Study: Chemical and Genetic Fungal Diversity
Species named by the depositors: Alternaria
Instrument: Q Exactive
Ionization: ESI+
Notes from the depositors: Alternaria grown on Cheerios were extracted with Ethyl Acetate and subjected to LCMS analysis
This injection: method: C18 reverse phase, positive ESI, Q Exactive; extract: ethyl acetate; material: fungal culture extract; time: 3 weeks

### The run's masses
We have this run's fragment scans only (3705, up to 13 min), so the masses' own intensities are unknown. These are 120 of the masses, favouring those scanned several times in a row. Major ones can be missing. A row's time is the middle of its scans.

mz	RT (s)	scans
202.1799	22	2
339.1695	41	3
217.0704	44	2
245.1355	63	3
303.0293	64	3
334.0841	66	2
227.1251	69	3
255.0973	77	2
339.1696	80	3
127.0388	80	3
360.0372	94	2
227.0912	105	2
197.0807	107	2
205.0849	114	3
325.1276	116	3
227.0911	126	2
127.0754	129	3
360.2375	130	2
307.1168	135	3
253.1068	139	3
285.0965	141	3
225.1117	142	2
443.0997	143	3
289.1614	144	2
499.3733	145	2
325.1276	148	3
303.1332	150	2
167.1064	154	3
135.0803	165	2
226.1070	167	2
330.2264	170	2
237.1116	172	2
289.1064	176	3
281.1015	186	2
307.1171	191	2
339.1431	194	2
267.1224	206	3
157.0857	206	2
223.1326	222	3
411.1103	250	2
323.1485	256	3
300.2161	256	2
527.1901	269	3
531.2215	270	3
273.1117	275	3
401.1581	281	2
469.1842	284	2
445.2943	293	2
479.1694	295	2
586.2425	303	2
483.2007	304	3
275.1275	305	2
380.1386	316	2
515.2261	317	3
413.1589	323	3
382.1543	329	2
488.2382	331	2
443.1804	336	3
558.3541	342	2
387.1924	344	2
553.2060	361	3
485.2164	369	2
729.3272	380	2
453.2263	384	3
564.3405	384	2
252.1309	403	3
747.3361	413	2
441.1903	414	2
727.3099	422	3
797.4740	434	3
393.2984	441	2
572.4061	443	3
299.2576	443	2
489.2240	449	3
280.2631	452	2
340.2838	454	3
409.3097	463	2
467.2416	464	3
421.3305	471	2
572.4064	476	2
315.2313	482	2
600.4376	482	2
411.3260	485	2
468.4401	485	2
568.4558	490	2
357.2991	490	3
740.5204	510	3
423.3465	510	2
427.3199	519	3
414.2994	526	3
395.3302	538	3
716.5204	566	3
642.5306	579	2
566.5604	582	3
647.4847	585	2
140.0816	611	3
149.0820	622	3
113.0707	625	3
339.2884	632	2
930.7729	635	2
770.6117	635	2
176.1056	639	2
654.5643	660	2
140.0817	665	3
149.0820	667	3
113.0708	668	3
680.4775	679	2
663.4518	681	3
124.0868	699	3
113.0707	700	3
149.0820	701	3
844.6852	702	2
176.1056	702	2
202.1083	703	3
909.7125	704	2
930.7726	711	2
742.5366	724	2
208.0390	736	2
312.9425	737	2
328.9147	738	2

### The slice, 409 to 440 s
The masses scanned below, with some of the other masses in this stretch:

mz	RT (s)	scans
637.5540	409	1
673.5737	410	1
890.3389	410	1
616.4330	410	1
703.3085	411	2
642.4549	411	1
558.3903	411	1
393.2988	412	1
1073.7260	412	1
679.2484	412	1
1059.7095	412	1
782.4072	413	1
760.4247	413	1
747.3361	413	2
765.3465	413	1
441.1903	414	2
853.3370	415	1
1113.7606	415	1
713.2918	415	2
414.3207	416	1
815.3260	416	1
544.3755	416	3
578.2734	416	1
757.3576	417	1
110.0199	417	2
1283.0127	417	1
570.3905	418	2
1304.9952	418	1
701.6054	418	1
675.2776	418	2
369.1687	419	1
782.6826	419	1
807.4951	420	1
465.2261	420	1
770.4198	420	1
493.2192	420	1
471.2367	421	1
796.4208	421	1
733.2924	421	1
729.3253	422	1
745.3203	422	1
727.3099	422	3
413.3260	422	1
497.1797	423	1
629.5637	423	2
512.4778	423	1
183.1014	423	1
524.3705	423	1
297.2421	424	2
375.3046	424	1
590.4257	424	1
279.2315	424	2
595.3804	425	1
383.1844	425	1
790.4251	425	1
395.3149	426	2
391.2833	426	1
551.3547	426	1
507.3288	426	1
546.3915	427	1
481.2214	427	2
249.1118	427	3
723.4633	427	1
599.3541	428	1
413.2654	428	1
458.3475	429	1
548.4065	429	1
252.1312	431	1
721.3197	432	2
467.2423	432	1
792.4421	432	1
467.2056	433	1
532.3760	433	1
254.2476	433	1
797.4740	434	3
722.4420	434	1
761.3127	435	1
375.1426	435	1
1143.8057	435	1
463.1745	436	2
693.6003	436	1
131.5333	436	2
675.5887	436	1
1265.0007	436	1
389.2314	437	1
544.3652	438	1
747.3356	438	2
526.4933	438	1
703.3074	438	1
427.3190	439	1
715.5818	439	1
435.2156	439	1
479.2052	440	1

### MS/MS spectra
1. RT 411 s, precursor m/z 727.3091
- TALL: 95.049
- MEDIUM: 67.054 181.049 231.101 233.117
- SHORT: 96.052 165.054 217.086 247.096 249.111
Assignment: Tentative composition C42H47O11+. Estimated probability 0.67.
Assigned peaks:
  67.054 C5H7+
  95.049 C6H7O+
  165.054 C9H9O3+
  181.049 C9H9O4+
  231.101 C14H15O3+
  233.117 C14H17O3+
  247.096 C14H15O4+
  249.111 C14H17O4+

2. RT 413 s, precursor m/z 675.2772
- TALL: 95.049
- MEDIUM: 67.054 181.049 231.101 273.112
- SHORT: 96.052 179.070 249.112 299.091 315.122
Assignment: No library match. Formula candidates: C38H43O11+, score 0.12. By mass alone: 95.049 C6H7O+, 67.054 C5H7+.

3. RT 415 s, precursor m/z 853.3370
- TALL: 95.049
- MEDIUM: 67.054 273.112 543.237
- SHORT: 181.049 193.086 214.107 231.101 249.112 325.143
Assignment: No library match. No confident formula. By mass alone: 95.049 C6H7O+, 67.054 C5H7+.

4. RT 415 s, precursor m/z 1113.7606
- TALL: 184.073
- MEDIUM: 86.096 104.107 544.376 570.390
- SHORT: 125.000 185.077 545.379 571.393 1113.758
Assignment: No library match. No confident formula. By mass alone: 104.107 C5H14NO+, 86.096 C5H12N+.

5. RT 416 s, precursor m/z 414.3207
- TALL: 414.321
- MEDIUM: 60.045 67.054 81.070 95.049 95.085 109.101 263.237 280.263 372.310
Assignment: C23H44NO5+; most likely C23H43NO5 as [M+H]+. No structure assigned. Estimated probability 0.75.
Assigned peaks:
  60.045 C2H6NO+
  67.054 C5H7+
  81.070 C6H9+
  95.049 C6H7O+
  95.085 C7H11+
  109.101 C8H13+
  263.237 C18H31O+
  280.263 C18H34NO+
  372.310 C21H42NO4+
  414.321 C23H44NO5+ precursor

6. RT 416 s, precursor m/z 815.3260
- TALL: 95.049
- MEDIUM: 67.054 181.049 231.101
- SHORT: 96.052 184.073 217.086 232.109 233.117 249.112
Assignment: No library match. No confident formula. By mass alone: 95.049 C6H7O+, 67.054 C5H7+.

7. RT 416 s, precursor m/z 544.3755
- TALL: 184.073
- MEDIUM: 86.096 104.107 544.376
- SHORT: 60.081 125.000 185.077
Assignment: Composition C29H55NO6P+; not identified further. Estimated probability 0.97.
Assigned peaks:
  60.081 C3H10N+
  86.096 C5H12N+
  104.107 C5H14NO+
  125.000 C2H6O4P+
  184.073 C5H15NO4P+
  544.376 C29H55NO6P+ precursor
Ranked candidates for C29H55NO6P [M]+:
  11% CC1CC=CCCC=CCCCCCCCCCCCCC(OP(=O)(O)OCC[N+](C)(C)C)CC(=O)O1
  89% none of these

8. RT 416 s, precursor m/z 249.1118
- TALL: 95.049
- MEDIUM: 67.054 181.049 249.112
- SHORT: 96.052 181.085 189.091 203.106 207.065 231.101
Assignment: Composition C14H17O4+; not identified further. Estimated probability 1.00.
Assigned peaks:
  67.054 C5H7+
  95.049 C6H7O+
  181.049 C9H9O4+
  181.085 C10H13O3+
  207.065 C11H11O4+
  249.112 C14H17O4+ precursor

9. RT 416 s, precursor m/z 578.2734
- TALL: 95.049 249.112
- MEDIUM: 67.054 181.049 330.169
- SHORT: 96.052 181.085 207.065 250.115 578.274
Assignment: Composition C33H40NO8+; not identified further. Estimated probability 0.98.
Assigned peaks:
  67.054 C5H7+
  95.049 C6H7O+
  181.049 C9H9O4+
  181.085 C10H13O3+
  207.065 C11H11O4+
  249.112 C14H17O4+
  330.169 C19H24NO4+
  578.274 C33H40NO8+ precursor

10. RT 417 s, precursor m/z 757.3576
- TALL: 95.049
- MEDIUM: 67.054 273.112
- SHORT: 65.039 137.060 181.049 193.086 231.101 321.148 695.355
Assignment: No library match. Formula candidates: C44H53O11+, score 0.47. By mass alone: 137.060 C8H9O2+, 95.049 C6H7O+, 67.054 C5H7+.

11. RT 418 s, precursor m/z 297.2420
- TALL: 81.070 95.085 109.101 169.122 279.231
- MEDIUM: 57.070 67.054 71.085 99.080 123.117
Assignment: Composition C18H33O3+; not identified further. Estimated probability 1.00.
Assigned peaks:
  57.070 C4H9+
  67.054 C5H7+
  71.085 C5H11+
  81.070 C6H9+
  95.085 C7H11+
  99.080 C6H11O+
  109.101 C8H13+
  123.117 C9H15+
  169.122 C10H17O2+
  279.231 C18H31O2+

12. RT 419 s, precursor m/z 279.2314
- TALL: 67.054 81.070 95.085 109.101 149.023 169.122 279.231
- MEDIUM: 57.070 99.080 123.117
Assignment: Composition C18H31O2+; not identified further. Estimated probability 1.00. Likely class: Fatty Acyls.
Assigned peaks:
  57.070 C4H9+
  67.054 C5H7+
  81.070 C6H9+
  95.085 C7H11+
  99.080 C6H11O+
  109.101 C8H13+
  123.117 C9H15+
  169.122 C10H17O2+
  279.231 C18H31O2+ precursor

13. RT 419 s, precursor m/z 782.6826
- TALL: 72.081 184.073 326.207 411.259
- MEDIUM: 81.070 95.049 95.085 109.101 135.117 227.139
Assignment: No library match. No confident formula. By mass alone: 135.117 C10H15+, 109.101 C8H13+, 95.085 C7H11+, 95.049 C6H7O+, 81.070 C6H9+, 72.081 C4H10N+.

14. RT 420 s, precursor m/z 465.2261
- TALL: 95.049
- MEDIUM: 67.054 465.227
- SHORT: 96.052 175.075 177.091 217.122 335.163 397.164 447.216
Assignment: Composition C28H33O6+; not identified further. Estimated probability 0.99.
Assigned peaks:
  67.054 C5H7+
  95.049 C6H7O+
  335.163 C22H23O3+
  447.216 C28H31O5+
  465.227 C28H33O6+ precursor

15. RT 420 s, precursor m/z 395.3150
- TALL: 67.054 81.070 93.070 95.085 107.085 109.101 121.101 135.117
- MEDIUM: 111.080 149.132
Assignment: Composition C24H43O4+; not identified further. Estimated probability 0.95.
Assigned peaks:
  67.054 C5H7+
  81.070 C6H9+
  93.070 C7H9+
  95.085 C7H11+
  107.085 C8H11+
  109.101 C8H13+
  111.080 C7H11O+
  121.101 C9H13+
  135.117 C10H15+
  149.132 C11H17+

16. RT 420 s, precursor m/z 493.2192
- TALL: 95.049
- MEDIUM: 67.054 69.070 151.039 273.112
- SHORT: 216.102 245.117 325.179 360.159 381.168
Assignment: Composition C27H34NaO7+; not identified further. Another ion of the same compound would help confirm this. Estimated probability 0.97.
Assigned peaks:
  67.054 C5H7+
  69.070 C5H9+
  95.049 C6H7O+
  151.039 C8H7O3+
  245.117 C15H17O3+
  273.112 C16H17O4+
  325.179 C21H25O3+
  381.168 C23H25O5+

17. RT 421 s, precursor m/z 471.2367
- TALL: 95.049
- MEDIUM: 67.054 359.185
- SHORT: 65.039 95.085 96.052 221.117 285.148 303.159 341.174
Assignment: Composition C27H35O7+; not identified further. Estimated probability 0.99.
Assigned peaks:
  67.054 C5H7+
  95.049 C6H7O+
  341.174 C21H25O4+
  359.185 C21H27O5+

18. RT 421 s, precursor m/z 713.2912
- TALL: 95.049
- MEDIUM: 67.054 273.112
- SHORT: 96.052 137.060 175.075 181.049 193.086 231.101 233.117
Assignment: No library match. No confident formula. By mass alone: 95.049 C6H7O+, 67.054 C5H7+.

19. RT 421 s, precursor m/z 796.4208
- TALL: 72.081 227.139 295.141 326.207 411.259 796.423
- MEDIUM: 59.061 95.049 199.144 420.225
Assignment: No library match. No confident formula. By mass alone: 95.049 C6H7O+, 72.081 C4H10N+, 59.061 C2H7N2+.

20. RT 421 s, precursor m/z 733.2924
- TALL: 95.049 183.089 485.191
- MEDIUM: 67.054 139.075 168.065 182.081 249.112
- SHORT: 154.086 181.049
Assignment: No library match. No confident formula. By mass alone: 168.065 C8H10NO3+, 154.086 C8H12NO2+, 139.075 C8H11O2+, 95.049 C6H7O+, 67.054 C5H7+.

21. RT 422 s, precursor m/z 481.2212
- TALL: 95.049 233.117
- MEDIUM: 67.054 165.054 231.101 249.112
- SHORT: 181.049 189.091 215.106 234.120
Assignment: Composition C28H33O7+; not identified further. Estimated probability 1.00.
Assigned peaks:
  67.054 C5H7+
  95.049 C6H7O+
  165.054 C9H9O3+
  181.049 C9H9O4+
  189.091 C12H13O2+
  215.106 C14H15O2+
  231.101 C14H15O3+
  233.117 C14H17O3+
  249.112 C14H17O4+

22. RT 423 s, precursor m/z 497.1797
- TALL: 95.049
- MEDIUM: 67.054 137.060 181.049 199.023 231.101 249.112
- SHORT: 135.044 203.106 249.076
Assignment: Composition C27H29O9+; not identified further. Estimated probability 0.97.
Assigned peaks:
  67.054 C5H7+
  95.049 C6H7O+
  135.044 C8H7O2+
  137.060 C8H9O2+
  181.049 C9H9O4+
  199.023 C8H7O6+
  203.106 C13H15O2+
  231.101 C14H15O3+
  249.076 C13H13O5+
  249.112 C14H17O4+

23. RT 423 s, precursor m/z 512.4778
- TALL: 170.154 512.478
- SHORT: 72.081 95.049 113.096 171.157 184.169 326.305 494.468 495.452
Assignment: Tentative composition C30H62N3O3+. Estimated probability 0.67.
Assigned peaks:
  95.049 C6H7O+
  113.096 C7H13O+
  170.154 C10H20NO+
  326.305 C20H40NO2+
  512.478 C30H62N3O3+ precursor

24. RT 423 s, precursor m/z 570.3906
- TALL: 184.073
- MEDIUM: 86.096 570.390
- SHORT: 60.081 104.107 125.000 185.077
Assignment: Tentative composition C31H57NO6P+. Estimated probability 0.61.
Assigned peaks:
  86.096 C5H12N+
  104.107 C5H14NO+
  125.000 C2H6O4P+
  184.073 C5H15NO4P+
  570.390 C31H57NO6P+ precursor

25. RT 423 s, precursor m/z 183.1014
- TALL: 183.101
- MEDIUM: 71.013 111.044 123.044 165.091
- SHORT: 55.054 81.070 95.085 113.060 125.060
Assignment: Composition C10H15O3+; not identified further. Estimated probability 1.00.
Assigned peaks:
  55.054 C4H7+
  71.013 C3H3O2+
  81.070 C6H9+
  95.085 C7H11+
  111.044 C6H7O2+
  113.060 C6H9O2+
  123.044 C7H7O2+
  125.060 C7H9O2+
  165.091 C10H13O2+
  183.101 C10H15O3+ precursor

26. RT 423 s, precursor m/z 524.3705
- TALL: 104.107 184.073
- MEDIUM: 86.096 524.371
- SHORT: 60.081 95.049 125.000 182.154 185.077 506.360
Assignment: Fragments are those of a lysophosphatidylcholine. Mass fits LPC 18:0, C26H54NO7P, as [M+H]+. The spectrum gives chain length, not branching or attachment site.
Assigned peaks:
  60.081 C3H10N+
  86.096 C5H12N+
  95.049 C6H7O+
  104.107 C5H14NO+
  125.000 C2H6O4P+
  184.073 C5H15NO4P+
  506.360 C26H53NO6P+
  524.371 C26H55NO7P+ precursor

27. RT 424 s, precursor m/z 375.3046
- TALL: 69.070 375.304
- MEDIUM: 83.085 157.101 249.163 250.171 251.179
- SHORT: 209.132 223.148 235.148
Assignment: Composition C28H39+; not identified further. Estimated probability 1.00.
Assigned peaks:
  69.070 C5H9+
  83.085 C6H11+
  157.101 C12H13+
  209.132 C16H17+
  223.148 C17H19+
  235.148 C18H19+
  249.163 C19H21+
  250.171 C19H22+•
  251.179 C19H23+
  375.304 C28H39+ precursor

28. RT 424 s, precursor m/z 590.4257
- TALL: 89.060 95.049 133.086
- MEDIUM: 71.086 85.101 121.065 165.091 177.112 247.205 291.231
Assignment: Composition C31H60NO9+; not identified further. Estimated probability 1.00. Likely class: Phenol ethers.
Assigned peaks:
  71.086 C5H11+
  85.101 C6H13+
  95.049 C6H7O+
  121.065 C8H9O+
  165.091 C10H13O2+
  247.205 C17H27O+
  291.231 C19H31O2+

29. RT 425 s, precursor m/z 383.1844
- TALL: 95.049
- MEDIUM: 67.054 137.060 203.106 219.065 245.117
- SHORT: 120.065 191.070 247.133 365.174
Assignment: C23H27O5+; most likely C23H26O5 as [M+H]+. No structure assigned. Estimated probability 0.74.
Assigned peaks:
  67.054 C5H7+
  95.049 C6H7O+
  137.060 C8H9O2+
  191.070 C11H11O3+
  203.106 C13H15O2+
  219.065 C12H11O4+
  245.117 C15H17O3+
  247.133 C15H19O3+
  365.174 C23H25O4+
Ranked candidates for C23H28O6 [M+H-H2O]+:
  10% Enprostil, COC(=O)CCC=C=CCC1C(=O)CC(O)C1C=CC(O)COc1ccccc1
  90% none of these

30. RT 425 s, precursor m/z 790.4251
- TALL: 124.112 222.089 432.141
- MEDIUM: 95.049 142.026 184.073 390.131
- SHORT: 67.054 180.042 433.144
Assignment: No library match. No confident formula. By mass alone: 124.112 C8H14N+, 95.049 C6H7O+, 67.054 C5H7+.

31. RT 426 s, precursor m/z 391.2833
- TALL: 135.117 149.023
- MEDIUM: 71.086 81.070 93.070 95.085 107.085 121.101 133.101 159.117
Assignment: Composition C24H39O4+; not identified further. Estimated probability 1.00.
Assigned peaks:
  71.086 C5H11+
  81.070 C6H9+
  93.070 C7H9+
  95.085 C7H11+
  107.085 C8H11+
  121.101 C9H13+
  133.101 C10H13+
  135.117 C10H15+
  149.023 C8H5O3+
  159.117 C12H15+

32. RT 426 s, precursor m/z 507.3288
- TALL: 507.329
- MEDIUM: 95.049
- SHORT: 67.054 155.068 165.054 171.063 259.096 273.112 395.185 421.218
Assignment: C27H48NaO7+; most likely C27H48O7 as [M+Na]+. No structure assigned. Another ion of the same compound would help confirm this. Estimated probability 0.75.
Assigned peaks:
  67.054 C5H7+
  95.049 C6H7O+
  155.068 C6H12NaO3+
  165.054 C9H9O3+
  171.063 C6H12NaO4+
  421.218 C21H34NaO7+
  507.329 C27H48NaO7+ precursor

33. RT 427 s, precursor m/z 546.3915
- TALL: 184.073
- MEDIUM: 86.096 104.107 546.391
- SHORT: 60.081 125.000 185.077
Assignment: Tentatively the lipid LPC O-21:3 (C29H56NO6P, [M+H]+). Estimated probability 0.52.
Assigned peaks:
  60.081 C3H10N+
  86.096 C5H12N+
  104.107 C5H14NO+
  125.000 C2H6O4P+
  184.073 C5H15NO4P+
  546.391 C29H57NO6P+ precursor

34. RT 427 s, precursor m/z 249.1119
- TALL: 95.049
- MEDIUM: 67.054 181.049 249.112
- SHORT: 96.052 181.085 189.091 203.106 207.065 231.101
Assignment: Composition C14H17O4+; not identified further. May be an in-source fragment. Estimated probability 1.00.
Assigned peaks:
  67.054 C5H7+
  95.049 C6H7O+
  181.049 C9H9O4+
  181.085 C10H13O3+
  207.065 C11H11O4+
  249.112 C14H17O4+ precursor

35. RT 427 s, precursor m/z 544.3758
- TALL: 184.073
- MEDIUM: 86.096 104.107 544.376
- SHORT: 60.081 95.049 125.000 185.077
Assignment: Composition C29H55NO6P+; not identified further. Estimated probability 0.97.
Assigned peaks:
  60.081 C3H10N+
  86.096 C5H12N+
  104.107 C5H14NO+
  125.000 C2H6O4P+
  184.073 C5H15NO4P+
  544.376 C29H55NO6P+ precursor
Ranked candidates for C29H55NO6P [M]+:
  11% CC1CC=CCCC=CCCCCCCCCCCCCC(OP(=O)(O)OCC[N+](C)(C)C)CC(=O)O1
  89% none of these

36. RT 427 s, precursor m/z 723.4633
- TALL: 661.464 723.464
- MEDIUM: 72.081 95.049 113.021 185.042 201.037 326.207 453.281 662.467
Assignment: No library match. No confident formula. By mass alone: 95.049 C6H7O+, 72.081 C4H10N+.

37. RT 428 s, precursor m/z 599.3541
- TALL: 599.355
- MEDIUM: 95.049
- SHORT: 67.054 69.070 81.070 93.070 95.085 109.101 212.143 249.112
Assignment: Tentative composition C33H52NaO8+. Estimated probability 0.58.
Assigned peaks:
  67.054 C5H7+
  69.070 C5H9+
  81.070 C6H9+
  93.070 C7H9+
  95.049 C6H7O+
  95.085 C7H11+
  109.101 C8H13+
  249.112 C14H17O4+
  599.355 C33H52NaO8+ precursor

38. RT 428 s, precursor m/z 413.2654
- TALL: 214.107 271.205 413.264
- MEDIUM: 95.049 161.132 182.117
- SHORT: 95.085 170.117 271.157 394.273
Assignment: Tentative composition C24H38NaO4+. Estimated probability 0.69.
Assigned peaks:
  95.049 C6H7O+
  95.085 C7H11+
  161.132 C12H17+
  271.205 C19H27O+
  413.264 C24H38NaO4+ precursor

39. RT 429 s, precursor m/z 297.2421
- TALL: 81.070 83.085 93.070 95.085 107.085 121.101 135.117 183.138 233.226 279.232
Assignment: Composition C18H33O3+; not identified further. Estimated probability 1.00.
Assigned peaks:
  81.070 C6H9+
  83.085 C6H11+
  93.070 C7H9+
  95.085 C7H11+
  107.085 C8H11+
  121.101 C9H13+
  135.117 C10H15+
  183.138 C11H19O2+
  233.226 C17H29+
  279.232 C18H31O2+

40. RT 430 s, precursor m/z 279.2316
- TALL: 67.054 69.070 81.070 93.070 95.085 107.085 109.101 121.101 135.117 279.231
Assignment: Composition C18H31O2+; not identified further. Estimated probability 1.00. Likely class: Fatty Acyls.
Assigned peaks:
  67.054 C5H7+
  69.070 C5H9+
  81.070 C6H9+
  93.070 C7H9+
  95.085 C7H11+
  107.085 C8H11+
  109.101 C8H13+
  121.101 C9H13+
  135.117 C10H15+
  279.231 C18H31O2+ precursor

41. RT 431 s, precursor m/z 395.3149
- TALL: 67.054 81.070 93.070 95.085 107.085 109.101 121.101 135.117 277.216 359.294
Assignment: Composition C24H43O4+; not identified further. Estimated probability 0.95.
Assigned peaks:
  67.054 C5H7+
  81.070 C6H9+
  93.070 C7H9+
  95.085 C7H11+
  107.085 C8H11+
  109.101 C8H13+
  121.101 C9H13+
  135.117 C10H15+
  277.216 C18H29O2+
  359.294 C24H39O2+

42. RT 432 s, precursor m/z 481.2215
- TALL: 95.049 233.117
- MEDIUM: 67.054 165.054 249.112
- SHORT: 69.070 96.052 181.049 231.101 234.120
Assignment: Composition C28H33O7+; not identified further. Estimated probability 1.00.
Assigned peaks:
  67.054 C5H7+
  69.070 C5H9+
  95.049 C6H7O+
  165.054 C9H9O3+
  181.049 C9H9O4+
  231.101 C14H15O3+
  233.117 C14H17O3+
  249.112 C14H17O4+

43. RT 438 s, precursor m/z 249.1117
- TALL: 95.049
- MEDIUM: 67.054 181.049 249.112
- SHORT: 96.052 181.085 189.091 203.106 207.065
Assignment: Composition C14H17O4+; not identified further. Estimated probability 1.00.
Assigned peaks:
  67.054 C5H7+
  95.049 C6H7O+
  181.049 C9H9O4+
  181.085 C10H13O3+
  207.065 C11H11O4+
  249.112 C14H17O4+ precursor

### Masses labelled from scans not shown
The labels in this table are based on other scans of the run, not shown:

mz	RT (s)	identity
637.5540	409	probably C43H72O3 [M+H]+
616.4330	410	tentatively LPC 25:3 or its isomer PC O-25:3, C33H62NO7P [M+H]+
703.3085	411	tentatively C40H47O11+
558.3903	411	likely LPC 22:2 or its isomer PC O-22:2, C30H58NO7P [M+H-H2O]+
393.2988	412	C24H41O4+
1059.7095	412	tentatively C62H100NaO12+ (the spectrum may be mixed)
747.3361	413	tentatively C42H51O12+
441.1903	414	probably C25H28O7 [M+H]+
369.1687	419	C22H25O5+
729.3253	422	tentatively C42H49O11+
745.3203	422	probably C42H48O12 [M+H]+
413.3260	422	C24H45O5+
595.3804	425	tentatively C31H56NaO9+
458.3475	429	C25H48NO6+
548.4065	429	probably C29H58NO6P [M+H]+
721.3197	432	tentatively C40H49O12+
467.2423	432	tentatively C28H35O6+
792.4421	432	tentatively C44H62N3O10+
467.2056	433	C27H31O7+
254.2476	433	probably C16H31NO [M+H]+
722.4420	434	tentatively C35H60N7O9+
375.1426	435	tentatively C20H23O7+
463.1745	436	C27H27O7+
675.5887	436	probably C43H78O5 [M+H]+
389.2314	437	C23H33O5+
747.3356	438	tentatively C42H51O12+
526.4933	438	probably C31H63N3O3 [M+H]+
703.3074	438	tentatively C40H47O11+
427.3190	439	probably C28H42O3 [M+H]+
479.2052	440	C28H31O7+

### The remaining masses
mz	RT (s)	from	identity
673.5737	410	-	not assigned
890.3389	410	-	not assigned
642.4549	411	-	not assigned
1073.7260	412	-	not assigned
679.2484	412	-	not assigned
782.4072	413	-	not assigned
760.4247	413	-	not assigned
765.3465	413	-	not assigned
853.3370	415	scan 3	not assigned
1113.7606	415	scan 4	not assigned
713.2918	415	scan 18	not assigned
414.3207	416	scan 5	probably C23H43NO5 [M+H]+
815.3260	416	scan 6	not assigned
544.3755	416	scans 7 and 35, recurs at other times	C29H55NO6P+ (perhaps background, or a peak's tail)
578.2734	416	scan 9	C33H40NO8+
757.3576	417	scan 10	not assigned
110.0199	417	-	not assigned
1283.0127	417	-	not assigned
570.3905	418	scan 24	tentatively C31H57NO6P+
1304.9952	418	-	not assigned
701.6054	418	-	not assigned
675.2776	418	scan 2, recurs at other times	not assigned (perhaps background, or a peak's tail)
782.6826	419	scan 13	not assigned
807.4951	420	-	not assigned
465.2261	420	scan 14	C28H33O6+
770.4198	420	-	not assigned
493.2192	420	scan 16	probably C27H34NaO7+
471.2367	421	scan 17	C27H35O7+
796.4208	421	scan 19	not assigned
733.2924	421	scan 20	not assigned
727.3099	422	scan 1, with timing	probably [M+H-H2O]+ of the molecule that gives 745.3203 (C42H48O12)
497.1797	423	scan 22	C27H29O9+
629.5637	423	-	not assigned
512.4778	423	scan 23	tentatively C30H62N3O3+
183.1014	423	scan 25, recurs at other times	C10H15O3+ (perhaps background, or a peak's tail)
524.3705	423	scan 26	LPC 18:0, C26H54NO7P [M+H]+
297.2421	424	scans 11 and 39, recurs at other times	C18H33O3+ (perhaps background, or a peak's tail)
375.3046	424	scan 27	C28H39+
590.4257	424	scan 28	C31H60NO9+
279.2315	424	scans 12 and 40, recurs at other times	C18H31O2+ (perhaps background, or a peak's tail)
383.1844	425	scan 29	probably C23H26O5 [M+H]+
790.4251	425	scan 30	not assigned
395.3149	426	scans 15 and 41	C24H43O4+
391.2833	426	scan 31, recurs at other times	C24H39O4+ (perhaps background, or a peak's tail)
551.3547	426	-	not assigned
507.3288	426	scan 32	probably C27H48O7 [M+Na]+
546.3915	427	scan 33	tentatively LPC O-21:3, C29H56NO6P [M+H]+
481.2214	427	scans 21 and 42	C28H33O7+
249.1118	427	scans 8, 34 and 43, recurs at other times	C14H17O4+ (perhaps background, or a peak's tail)
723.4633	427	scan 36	not assigned
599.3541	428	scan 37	tentatively C33H52NaO8+
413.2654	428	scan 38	tentatively C24H38NaO4+
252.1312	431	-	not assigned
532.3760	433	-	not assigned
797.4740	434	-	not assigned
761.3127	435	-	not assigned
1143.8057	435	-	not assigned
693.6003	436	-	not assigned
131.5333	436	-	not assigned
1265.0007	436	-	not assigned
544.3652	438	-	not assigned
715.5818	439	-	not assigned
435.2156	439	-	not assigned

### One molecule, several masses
- At 422 s, 2 masses probably come from one molecule, C42H48O12: 745.3203 [M+H]+ and 727.3099 [M+H-H2O]+.